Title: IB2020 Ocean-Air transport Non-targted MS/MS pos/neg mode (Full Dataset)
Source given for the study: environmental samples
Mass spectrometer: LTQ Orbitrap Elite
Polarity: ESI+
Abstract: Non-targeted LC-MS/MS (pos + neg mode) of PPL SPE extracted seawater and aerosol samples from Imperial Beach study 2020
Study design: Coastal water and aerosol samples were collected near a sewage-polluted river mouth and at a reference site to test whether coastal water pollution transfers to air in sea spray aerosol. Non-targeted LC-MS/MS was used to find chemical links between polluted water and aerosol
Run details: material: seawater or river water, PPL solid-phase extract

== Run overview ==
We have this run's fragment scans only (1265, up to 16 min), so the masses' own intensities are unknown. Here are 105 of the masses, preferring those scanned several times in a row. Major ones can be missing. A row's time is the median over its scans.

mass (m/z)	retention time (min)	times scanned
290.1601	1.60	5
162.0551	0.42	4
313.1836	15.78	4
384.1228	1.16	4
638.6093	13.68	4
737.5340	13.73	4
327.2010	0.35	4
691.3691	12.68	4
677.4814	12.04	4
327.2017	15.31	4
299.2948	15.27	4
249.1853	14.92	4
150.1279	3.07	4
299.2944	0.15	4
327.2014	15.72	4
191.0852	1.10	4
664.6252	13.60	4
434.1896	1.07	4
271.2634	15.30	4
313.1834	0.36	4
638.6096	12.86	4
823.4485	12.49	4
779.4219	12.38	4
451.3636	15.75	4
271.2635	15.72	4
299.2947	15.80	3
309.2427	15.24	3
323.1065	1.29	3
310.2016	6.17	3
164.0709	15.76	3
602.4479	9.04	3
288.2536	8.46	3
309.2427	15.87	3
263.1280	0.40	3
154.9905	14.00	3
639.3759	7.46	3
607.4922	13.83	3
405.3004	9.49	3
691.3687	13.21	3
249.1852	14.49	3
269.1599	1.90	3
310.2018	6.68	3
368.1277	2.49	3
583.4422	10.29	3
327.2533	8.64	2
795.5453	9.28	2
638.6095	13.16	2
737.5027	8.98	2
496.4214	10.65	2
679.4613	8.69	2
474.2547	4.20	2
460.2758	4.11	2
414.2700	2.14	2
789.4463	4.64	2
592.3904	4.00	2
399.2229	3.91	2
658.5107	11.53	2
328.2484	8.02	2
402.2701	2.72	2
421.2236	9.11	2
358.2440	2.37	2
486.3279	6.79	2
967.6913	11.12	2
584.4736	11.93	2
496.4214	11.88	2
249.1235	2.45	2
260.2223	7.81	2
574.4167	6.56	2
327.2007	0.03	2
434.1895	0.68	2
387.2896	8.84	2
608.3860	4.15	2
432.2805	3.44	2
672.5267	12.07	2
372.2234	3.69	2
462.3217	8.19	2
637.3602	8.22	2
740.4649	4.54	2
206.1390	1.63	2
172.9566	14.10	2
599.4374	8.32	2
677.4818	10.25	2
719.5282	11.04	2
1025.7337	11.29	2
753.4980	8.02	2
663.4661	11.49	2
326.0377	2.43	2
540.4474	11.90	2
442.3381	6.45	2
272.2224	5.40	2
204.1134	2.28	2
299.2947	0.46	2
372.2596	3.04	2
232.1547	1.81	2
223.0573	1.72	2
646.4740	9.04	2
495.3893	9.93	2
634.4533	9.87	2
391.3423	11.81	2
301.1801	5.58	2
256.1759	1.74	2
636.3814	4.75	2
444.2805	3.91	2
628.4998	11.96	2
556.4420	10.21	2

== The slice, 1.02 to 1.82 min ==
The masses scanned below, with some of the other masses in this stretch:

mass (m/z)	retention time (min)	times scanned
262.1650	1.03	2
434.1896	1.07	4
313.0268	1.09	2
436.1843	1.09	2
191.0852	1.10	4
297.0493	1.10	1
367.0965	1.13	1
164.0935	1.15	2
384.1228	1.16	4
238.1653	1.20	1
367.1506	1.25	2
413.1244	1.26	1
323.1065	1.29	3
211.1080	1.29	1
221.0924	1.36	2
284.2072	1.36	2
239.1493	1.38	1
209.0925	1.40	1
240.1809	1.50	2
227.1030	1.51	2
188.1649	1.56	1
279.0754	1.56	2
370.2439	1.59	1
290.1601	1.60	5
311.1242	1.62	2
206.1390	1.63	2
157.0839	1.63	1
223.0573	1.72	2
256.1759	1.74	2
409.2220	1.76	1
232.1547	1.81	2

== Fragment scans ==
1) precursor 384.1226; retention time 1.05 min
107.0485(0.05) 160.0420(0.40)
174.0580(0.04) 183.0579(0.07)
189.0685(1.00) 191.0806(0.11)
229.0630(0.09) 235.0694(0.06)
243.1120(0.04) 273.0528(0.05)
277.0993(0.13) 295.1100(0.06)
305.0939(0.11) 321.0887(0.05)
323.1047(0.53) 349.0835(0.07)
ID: Tentatively amoxicilloic acid, CC1(C)SC(C(NC(=O)C(N)c2ccc(O)cc2)C(=O)O)NC1C(=O)O or a related isomer (C16H21N3O6S, [M+H]+). (p = 0.52). Likely class: Carboxylic acids and derivatives.
Assigned peaks:
- 107.0485 = C7H7O+
- 160.0420 = C6H10NO2S+
- 174.0580 = C7H12NO2S+
- 183.0579 = C8H11N2OS+
- 191.0806 = C10H11N2O2+
- 229.0630 = C9H13N2O3S+
- 235.0694 = C11H11N2O4+
- 243.1120 = C14H15N2O2+
- 273.0528 = C10H13N2O5S+
- 277.0993 = C14H17N2O2S+
- 295.1100 = C14H19N2O3S+ loss of C2H3NO3
- 305.0939 = C15H17N2O3S+ loss of CH5NO3
- 321.0887 = C15H17N2O4S+ loss of CH5NO2
- 323.1047 = C15H19N2O4S+ loss of CH3NO2
- 349.0835 = C16H17N2O5S+ loss of H2O + NH3

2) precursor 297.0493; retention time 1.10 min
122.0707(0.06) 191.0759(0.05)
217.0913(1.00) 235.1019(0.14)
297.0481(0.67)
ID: Precursor loses SO3 to 217.0913. Fragments with one fitting formula: 122.0707 C6H8N3+.

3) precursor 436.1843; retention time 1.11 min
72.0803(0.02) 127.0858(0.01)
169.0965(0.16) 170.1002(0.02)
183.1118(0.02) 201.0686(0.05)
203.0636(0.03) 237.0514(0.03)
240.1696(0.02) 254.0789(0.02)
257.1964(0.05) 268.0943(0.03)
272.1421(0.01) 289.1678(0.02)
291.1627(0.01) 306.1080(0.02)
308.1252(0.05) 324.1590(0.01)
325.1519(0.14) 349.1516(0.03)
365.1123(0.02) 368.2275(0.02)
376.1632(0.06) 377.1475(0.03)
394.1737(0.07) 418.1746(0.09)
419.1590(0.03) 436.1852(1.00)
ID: Fragments with one fitting formula: 169.0965 C8H13N2O2+, 127.0858 C6H11N2O+, 72.0803 C4H10N+.

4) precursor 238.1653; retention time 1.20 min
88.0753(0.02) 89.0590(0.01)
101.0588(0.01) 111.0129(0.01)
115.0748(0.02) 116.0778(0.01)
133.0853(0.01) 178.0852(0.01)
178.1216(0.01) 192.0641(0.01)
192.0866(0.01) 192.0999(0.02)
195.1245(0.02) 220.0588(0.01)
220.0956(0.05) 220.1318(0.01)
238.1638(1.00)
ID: Ion formula C10H24NO5+; adduct and structure open. This scan alone may not settle the call.

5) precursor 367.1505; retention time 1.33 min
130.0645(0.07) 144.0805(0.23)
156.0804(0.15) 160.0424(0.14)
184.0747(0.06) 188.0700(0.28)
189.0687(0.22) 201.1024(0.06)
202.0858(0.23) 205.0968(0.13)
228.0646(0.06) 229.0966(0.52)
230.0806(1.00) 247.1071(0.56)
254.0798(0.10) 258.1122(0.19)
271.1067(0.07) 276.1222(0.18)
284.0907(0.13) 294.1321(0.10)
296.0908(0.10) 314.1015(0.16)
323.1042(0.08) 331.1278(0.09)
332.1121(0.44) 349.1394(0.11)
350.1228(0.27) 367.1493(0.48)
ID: [M+H]+ of C17H22N2O7; probably 1-beta-D-Glucopyranosyl-L-tryptophan, NC(Cc1cn(C2OC(CO)C(O)C(O)C2O)c2ccccc12)C(=O)O or a near isomer. (p = 0.73).
Assigned peaks:
- 130.0645 = C9H8N+
- 144.0805 = C10H10N+
- 156.0804 = C11H10N+
- 184.0747 = C12H10NO+
- 188.0700 = C11H10NO2+
- 189.0687 = C15H9+
- 201.1024 = C12H13N2O+
- 202.0858 = C12H12NO2+
- 205.0968 = C11H13N2O2+
- 229.0966 = C13H13N2O2+
- 230.0806 = C13H12NO3+
- 247.1071 = C13H15N2O3+
- 254.0798 = C15H12NO3+
- 258.1122 = C15H16NO3+
- 271.1067 = C15H15N2O3+
- 276.1222 = C15H18NO4+ loss of C2H5NO3
- 284.0907 = C16H14NO4+
- 294.1321 = C15H20NO5+ loss of C2H3NO2
- 296.0908 = C17H14NO4+
- 314.1015 = C17H16NO5+ loss of 2 H2O + NH3
- 331.1278 = C17H19N2O5+ loss of 2 H2O
- 332.1121 = C17H18NO6+ loss of H2O + NH3
- 349.1394 = C17H21N2O6+ loss of H2O
- 350.1228 = C17H20NO7+ loss of NH3
- 367.1493 = precursor

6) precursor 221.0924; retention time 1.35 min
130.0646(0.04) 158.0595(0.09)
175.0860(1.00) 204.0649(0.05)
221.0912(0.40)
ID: [M+H]+ of C11H12N2O3; best candidate, uncertain: Oxindolylalanine, NC(CC1C(=O)Nc2ccccc21)C(=O)O. (p = 0.64). Likely class: Indoles and derivatives.
Assigned peaks:
- 130.0646 = C9H8N+ loss of C2H5NO3
- 158.0595 = C10H8NO+ loss of CH5NO2
- 175.0860 = C10H11N2O+ loss of CH2O2
- 204.0649 = C11H10NO3+ loss of NH3
- 221.0912 = precursor
Ranked candidates for C11H12N2O3 [M+H]+:
- Oxindolylalanine, NC(CC1C(=O)Nc2ccccc21)C(=O)O (64%)
- O=C(O)C1CC2c3ccccc3NOC2N1 (4%)
- 2-(3-amino-2-oxo-3,4-dihydro-1H-quinolin-4-yl)acetic acid, NC1C(=O)Nc2ccccc2C1CC(=O)O (4%)
- O=C(O)C1CC2(O)c3ccccc3NC2N1 (3%)
- not listed (25%)

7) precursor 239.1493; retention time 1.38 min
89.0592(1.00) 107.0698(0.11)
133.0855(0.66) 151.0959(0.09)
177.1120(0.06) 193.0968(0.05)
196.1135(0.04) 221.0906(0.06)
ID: [M+H]+ of C10H22O6; best candidate, uncertain: pentaethylene glycol, OCCOCCOCCOCCOCCO. (p = 0.59). Likely class: Organooxygen compounds.
Assigned peaks:
- 89.0592 = C4H9O2+
- 107.0698 = C4H11O3+
- 133.0855 = C6H13O3+
- 151.0959 = C6H15O4+ loss of C4H8O2
- 177.1120 = C8H17O4+ loss of C2H6O2
Ranked candidates for C10H22O6 [M+H]+:
- pentaethylene glycol, OCCOCCOCCOCCOCCO (59%)
- not listed (41%)

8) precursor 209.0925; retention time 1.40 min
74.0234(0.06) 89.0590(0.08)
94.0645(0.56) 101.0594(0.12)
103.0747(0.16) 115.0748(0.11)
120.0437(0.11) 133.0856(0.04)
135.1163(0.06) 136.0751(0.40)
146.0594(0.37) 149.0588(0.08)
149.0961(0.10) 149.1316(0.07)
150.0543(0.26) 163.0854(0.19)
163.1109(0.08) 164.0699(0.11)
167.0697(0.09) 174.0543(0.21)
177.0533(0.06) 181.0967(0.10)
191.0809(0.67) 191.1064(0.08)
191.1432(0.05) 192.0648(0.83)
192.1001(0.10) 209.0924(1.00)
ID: Tentative: Kynurenine (C10H12N2O3, [M+H]+), Nc1ccccc1C(=O)CC(N)C(=O)O, or a close isomer. Belongs to Organic oxygen compounds / Organooxygen compounds.
Assigned peaks:
- 74.0234 = C2H4NO2+
- 94.0645 = C6H8N+
- 120.0437 = C7H6NO+ loss of C3H7NO2
- 136.0751 = C8H10NO+ loss of C2H3NO2
- 146.0594 = C9H8NO+ loss of CH5NO2
- 150.0543 = C8H8NO2+ loss of C2H5NO
- 163.0854 = C9H11N2O+ loss of CH2O2
- 164.0699 = C9H10NO2+ loss of CH3NO
- 174.0543 = C10H8NO2+ loss of H2O + NH3
- 192.0648 = C10H10NO3+ loss of NH3
- 209.0924 = precursor

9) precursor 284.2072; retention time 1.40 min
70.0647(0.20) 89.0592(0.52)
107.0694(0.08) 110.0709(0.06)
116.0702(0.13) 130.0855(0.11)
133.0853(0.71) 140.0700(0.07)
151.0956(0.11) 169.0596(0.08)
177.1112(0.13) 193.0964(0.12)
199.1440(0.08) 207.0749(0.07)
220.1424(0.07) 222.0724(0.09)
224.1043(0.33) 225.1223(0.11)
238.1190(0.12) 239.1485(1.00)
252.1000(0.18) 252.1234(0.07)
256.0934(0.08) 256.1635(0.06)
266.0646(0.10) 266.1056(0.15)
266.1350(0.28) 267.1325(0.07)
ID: Ion formula C12H30NO6+; adduct and structure open. (p = 0.96). Likely class: Organooxygen compounds. This scan alone may not settle the call.
Assigned peaks:
- 89.0592 = C4H9O2+
- 107.0694 = C4H11O3+
- 133.0853 = C6H13O3+
- 151.0956 = C6H15O4+
- 239.1485 = C10H23O6+ loss of C2H7N

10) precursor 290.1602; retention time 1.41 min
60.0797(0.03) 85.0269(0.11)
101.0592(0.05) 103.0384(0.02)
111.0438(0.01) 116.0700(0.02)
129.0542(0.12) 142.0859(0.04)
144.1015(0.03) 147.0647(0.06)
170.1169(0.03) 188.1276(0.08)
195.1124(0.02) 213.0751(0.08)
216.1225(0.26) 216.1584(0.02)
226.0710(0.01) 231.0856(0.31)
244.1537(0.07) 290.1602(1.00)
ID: Likely the lipid CAR 6:1;O2 (C13H23NO6, [M+H]+). (p = 0.71).
Assigned peaks:
- 60.0797 = C3H10N+
- 101.0592 = C5H9O2+
- 103.0384 = C4H7O3+
- 111.0438 = C6H7O2+
- 116.0700 = C5H10NO2+
- 129.0542 = C6H9O3+
- 142.0859 = C7H12NO2+
- 144.1015 = C7H14NO2+
- 147.0647 = C6H11O4+
- 170.1169 = C9H16NO2+
- 188.1276 = C9H18NO3+
- 213.0751 = C10H13O5+
- 216.1225 = C10H18NO4+ loss of C3H6O2
- 216.1584 = C11H22NO3+ loss of C2H2O3
- 231.0856 = C10H15O6+ loss of C3H9N
- 244.1537 = C12H22NO4+ loss of CH2O2
- 290.1602 = precursor

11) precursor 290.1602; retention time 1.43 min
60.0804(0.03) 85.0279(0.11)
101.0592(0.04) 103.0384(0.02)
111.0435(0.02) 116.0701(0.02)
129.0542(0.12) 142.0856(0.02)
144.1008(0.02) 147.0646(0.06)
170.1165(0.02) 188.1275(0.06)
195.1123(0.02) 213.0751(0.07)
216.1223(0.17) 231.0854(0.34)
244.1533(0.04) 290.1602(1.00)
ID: Likely the lipid CAR 6:1;O2 (C13H23NO6, [M+H]+). (p = 0.72).
Assigned peaks:
- 60.0804 = C3H10N+
- 85.0279 = C4H5O2+
- 101.0592 = C5H9O2+
- 103.0384 = C4H7O3+
- 111.0435 = C6H7O2+
- 116.0701 = C5H10NO2+
- 129.0542 = C6H9O3+
- 142.0856 = C7H12NO2+
- 144.1008 = C7H14NO2+
- 147.0646 = C6H11O4+
- 170.1165 = C9H16NO2+
- 188.1275 = C9H18NO3+
- 213.0751 = C10H13O5+
- 216.1223 = C10H18NO4+ loss of C3H6O2
- 231.0854 = C10H15O6+ loss of C3H9N
- 244.1533 = C12H22NO4+ loss of CH2O2
- 290.1602 = precursor

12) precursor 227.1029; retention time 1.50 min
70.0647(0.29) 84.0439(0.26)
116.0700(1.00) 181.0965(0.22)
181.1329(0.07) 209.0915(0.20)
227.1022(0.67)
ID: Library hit: PyroGlu-Pro; C10H14N2O4; [M+H]+; O=C1CCC(C(=O)N2CCCC2C(=O)O)N1. (Carboxylic acids and derivatives).
Assigned peaks:
- 70.0647 = C4H8N+ pyrrolinium (proline/pyrrolidine immonium)
- 84.0439 = C4H6NO+ from *C1CCC(=O)N1
- 116.0700 = C5H10NO2+
- 181.0965 = C9H13N2O2+ loss of CH2O2
- 209.0915 = C10H13N2O3+ loss of H2O
- 227.1022 = precursor

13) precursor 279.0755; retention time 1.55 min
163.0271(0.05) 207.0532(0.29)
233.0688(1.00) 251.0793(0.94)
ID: Precursor loses CO to 251.0793, CH2O2 to 233.0688. Formula candidates: C12H17NaO4P+ 0.09.

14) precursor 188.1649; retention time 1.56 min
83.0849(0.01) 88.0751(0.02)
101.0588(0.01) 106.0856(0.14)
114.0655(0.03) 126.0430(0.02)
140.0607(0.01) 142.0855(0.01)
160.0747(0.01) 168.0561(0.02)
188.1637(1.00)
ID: Likely formula C10H21NO2 ([M+H]+, ion C10H22NO2+). (p = 0.97).
Assigned peaks:
- 83.0849 = C6H11+
- 88.0751 = C4H10NO+
- 101.0588 = C5H9O2+ loss of C5H13N
- 106.0856 = C4H12NO2+ loss of C6H10
- 188.1637 = precursor
Ranked candidates for C10H21NO2 [M+H]+:
- Cyclohexyldiethanolamine, OCCN(CCO)C1CCCCC1 (29%)
- not listed (71%)

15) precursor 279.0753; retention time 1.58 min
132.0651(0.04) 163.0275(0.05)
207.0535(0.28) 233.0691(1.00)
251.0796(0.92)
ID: Precursor loses CO to 251.0796, CH2O2 to 233.0691.

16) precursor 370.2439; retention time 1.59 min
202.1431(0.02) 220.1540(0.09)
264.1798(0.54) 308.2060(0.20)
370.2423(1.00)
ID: Likely OCCOCCOCCN(CCOCCO)CCOCCOCCO (C16H35NO8, [M+H]+). (p = 0.72). Likely class: Benzene and substituted derivatives.
Assigned peaks:
- 202.1431 = C10H20NO3+
- 220.1540 = C10H22NO4+
- 264.1798 = C12H26NO5+ from *CCN(CCOCCO)CCOCCOCCO
- 308.2060 = C14H30NO6+ loss of C2H6O2
- 370.2423 = precursor
Ranked candidates for C16H35NO8 [M+H]+:
- OCCOCCOCCN(CCOCCO)CCOCCOCCO (72%)
- not listed (28%)

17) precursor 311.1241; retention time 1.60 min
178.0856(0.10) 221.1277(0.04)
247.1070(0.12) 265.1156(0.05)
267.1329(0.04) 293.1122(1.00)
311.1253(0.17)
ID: Likely formula C14H18N2O6 ([M+H]+, ion C14H19N2O6+). (p = 0.88).
Assigned peaks:
- 178.0856 = C10H12NO2+
- 221.1277 = C12H17N2O2+ loss of C2H2O4
- 247.1070 = C13H15N2O3+ loss of CH2O2 + H2O
- 267.1329 = C13H19N2O4+ loss of CO2
- 293.1122 = C14H17N2O5+ loss of H2O
- 311.1253 = precursor
Ranked candidates for C14H18N2O6 [M+H]+:
- O=C(O)CCCNC1=CC(=O)C(NCCCC(=O)O)=CC1=O (14%)
- O=C(O)CCCCNC=CC1=CC(C(=O)O)=NC(C(=O)O)C1 (in silico) (6%)
- not listed (80%)

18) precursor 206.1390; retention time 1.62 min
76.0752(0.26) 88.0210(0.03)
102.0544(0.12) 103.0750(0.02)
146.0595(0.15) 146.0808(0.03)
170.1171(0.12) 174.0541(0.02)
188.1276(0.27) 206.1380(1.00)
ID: Likely Dexpanthenol, CC(C)(CO)C(O)C(=O)NCCCO (C9H19NO4, [M+H]+). (p = 0.81). Likely class: Fatty Acyls.
Assigned peaks:
- 76.0752 = C3H10NO+
- 102.0544 = C4H8NO2+ from *C(=O)NCCCO
- 103.0750 = C5H11O2+ from *C(O)C(C)(C)CO
- 146.0808 = C6H12NO3+ from *NC(=O)C(O)C(C)(C)CO
- 170.1171 = C9H16NO2+ loss of 2 H2O
- 188.1276 = C9H18NO3+ loss of H2O
- 206.1380 = precursor
Ranked candidates for C9H19NO4 [M+H]+:
- Dexpanthenol, CC(C)(CO)C(O)C(=O)NCCCO (81%)
- not listed (19%)

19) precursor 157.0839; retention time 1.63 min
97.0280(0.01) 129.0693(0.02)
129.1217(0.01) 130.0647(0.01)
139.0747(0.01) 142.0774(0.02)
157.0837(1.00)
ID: Fragments with one fitting formula: 97.0280 C5H5O2+.

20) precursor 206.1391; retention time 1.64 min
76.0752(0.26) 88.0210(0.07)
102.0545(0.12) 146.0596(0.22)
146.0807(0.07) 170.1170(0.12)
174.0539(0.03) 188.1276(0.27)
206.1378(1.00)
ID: Likely Dexpanthenol, CC(C)(CO)C(O)C(=O)NCCCO (C9H19NO4, [M+H]+). (p = 0.81). Likely class: Fatty Acyls.
Assigned peaks:
- 76.0752 = C3H10NO+
- 102.0545 = C4H8NO2+ from *C(=O)NCCCO
- 146.0807 = C6H12NO3+ from *NC(=O)C(O)C(C)(C)CO
- 170.1170 = C9H16NO2+ loss of 2 H2O
- 188.1276 = C9H18NO3+ loss of H2O
- 206.1378 = precursor
Ranked candidates for C9H19NO4 [M+H]+:
- Dexpanthenol, CC(C)(CO)C(O)C(=O)NCCCO (81%)
- not listed (19%)

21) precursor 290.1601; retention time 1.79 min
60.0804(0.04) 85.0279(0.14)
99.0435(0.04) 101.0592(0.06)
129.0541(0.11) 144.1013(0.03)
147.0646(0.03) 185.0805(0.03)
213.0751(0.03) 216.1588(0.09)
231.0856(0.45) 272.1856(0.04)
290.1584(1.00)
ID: Likely the lipid CAR 6:1;O2 (C13H23NO6, [M+H]+). (p = 0.73).
Assigned peaks:
- 60.0804 = C3H10N+
- 85.0279 = C4H5O2+
- 99.0435 = C5H7O2+
- 101.0592 = C5H9O2+
- 129.0541 = C6H9O3+
- 144.1013 = C7H14NO2+
- 147.0646 = C6H11O4+
- 185.0805 = C9H13O4+
- 213.0751 = C10H13O5+
- 216.1588 = C11H22NO3+ loss of C2H2O3
- 231.0856 = C10H15O6+ loss of C3H9N
- 290.1584 = precursor

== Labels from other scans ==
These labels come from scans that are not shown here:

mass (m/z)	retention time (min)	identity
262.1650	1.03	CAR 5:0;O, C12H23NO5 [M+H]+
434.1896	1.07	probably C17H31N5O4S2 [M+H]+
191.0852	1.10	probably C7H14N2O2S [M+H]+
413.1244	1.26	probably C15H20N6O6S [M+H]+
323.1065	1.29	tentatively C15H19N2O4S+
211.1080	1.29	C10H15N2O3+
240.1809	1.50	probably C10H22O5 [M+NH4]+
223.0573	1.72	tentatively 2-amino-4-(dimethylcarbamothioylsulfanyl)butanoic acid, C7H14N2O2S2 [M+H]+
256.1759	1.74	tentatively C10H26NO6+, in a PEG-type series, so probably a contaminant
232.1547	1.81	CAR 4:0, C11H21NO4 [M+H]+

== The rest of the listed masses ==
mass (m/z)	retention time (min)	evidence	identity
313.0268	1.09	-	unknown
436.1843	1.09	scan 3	unknown
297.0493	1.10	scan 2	unknown
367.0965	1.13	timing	probably [M+H-NH3]+ of the molecule that gives 384.1228 (tentatively amoxicilloic acid or an isomer)
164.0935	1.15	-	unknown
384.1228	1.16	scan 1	tentatively amoxicilloic acid or an isomer, C16H21N3O6S [M+H]+
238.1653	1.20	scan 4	probably C10H24NO5+
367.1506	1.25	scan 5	likely 1-beta-D-Glucopyranosyl-L-tryptophan or an isomer, C17H22N2O7 [M+H]+
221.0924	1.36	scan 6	tentatively Oxindolylalanine, C11H12N2O3 [M+H]+
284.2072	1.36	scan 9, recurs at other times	probably C12H30NO6+ (perhaps background, or a peak's tail)
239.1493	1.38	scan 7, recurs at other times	tentatively pentaethylene glycol, C10H22O6 [M+H]+, usually a lab contaminant (perhaps background, or a peak's tail)
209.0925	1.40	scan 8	tentatively Kynurenine or an isomer, C10H12N2O3 [M+H]+
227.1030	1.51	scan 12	putatively PyroGlu-Pro, C10H14N2O4 [M+H]+
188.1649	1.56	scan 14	probably C10H21NO2 [M+H]+
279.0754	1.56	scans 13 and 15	unknown
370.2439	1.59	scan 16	likely OCCOCCOCCN(CCOCCO)CCOCCOCCO, C16H35NO8 [M+H]+, usually a lab contaminant
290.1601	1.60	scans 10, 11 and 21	likely CAR 6:1;O2, C13H23NO6 [M+H]+
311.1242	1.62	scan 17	probably C14H18N2O6 [M+H]+
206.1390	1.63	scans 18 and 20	likely Dexpanthenol, C9H19NO4 [M+H]+
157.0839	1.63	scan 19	unknown
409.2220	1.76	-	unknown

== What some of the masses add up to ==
- At 1.16 min, 2 masses probably come from one molecule, tentatively amoxicilloic acid or an isomer (C16H21N3O6S): 384.1228 [M+H]+ and 367.0965 [M+H-NH3]+.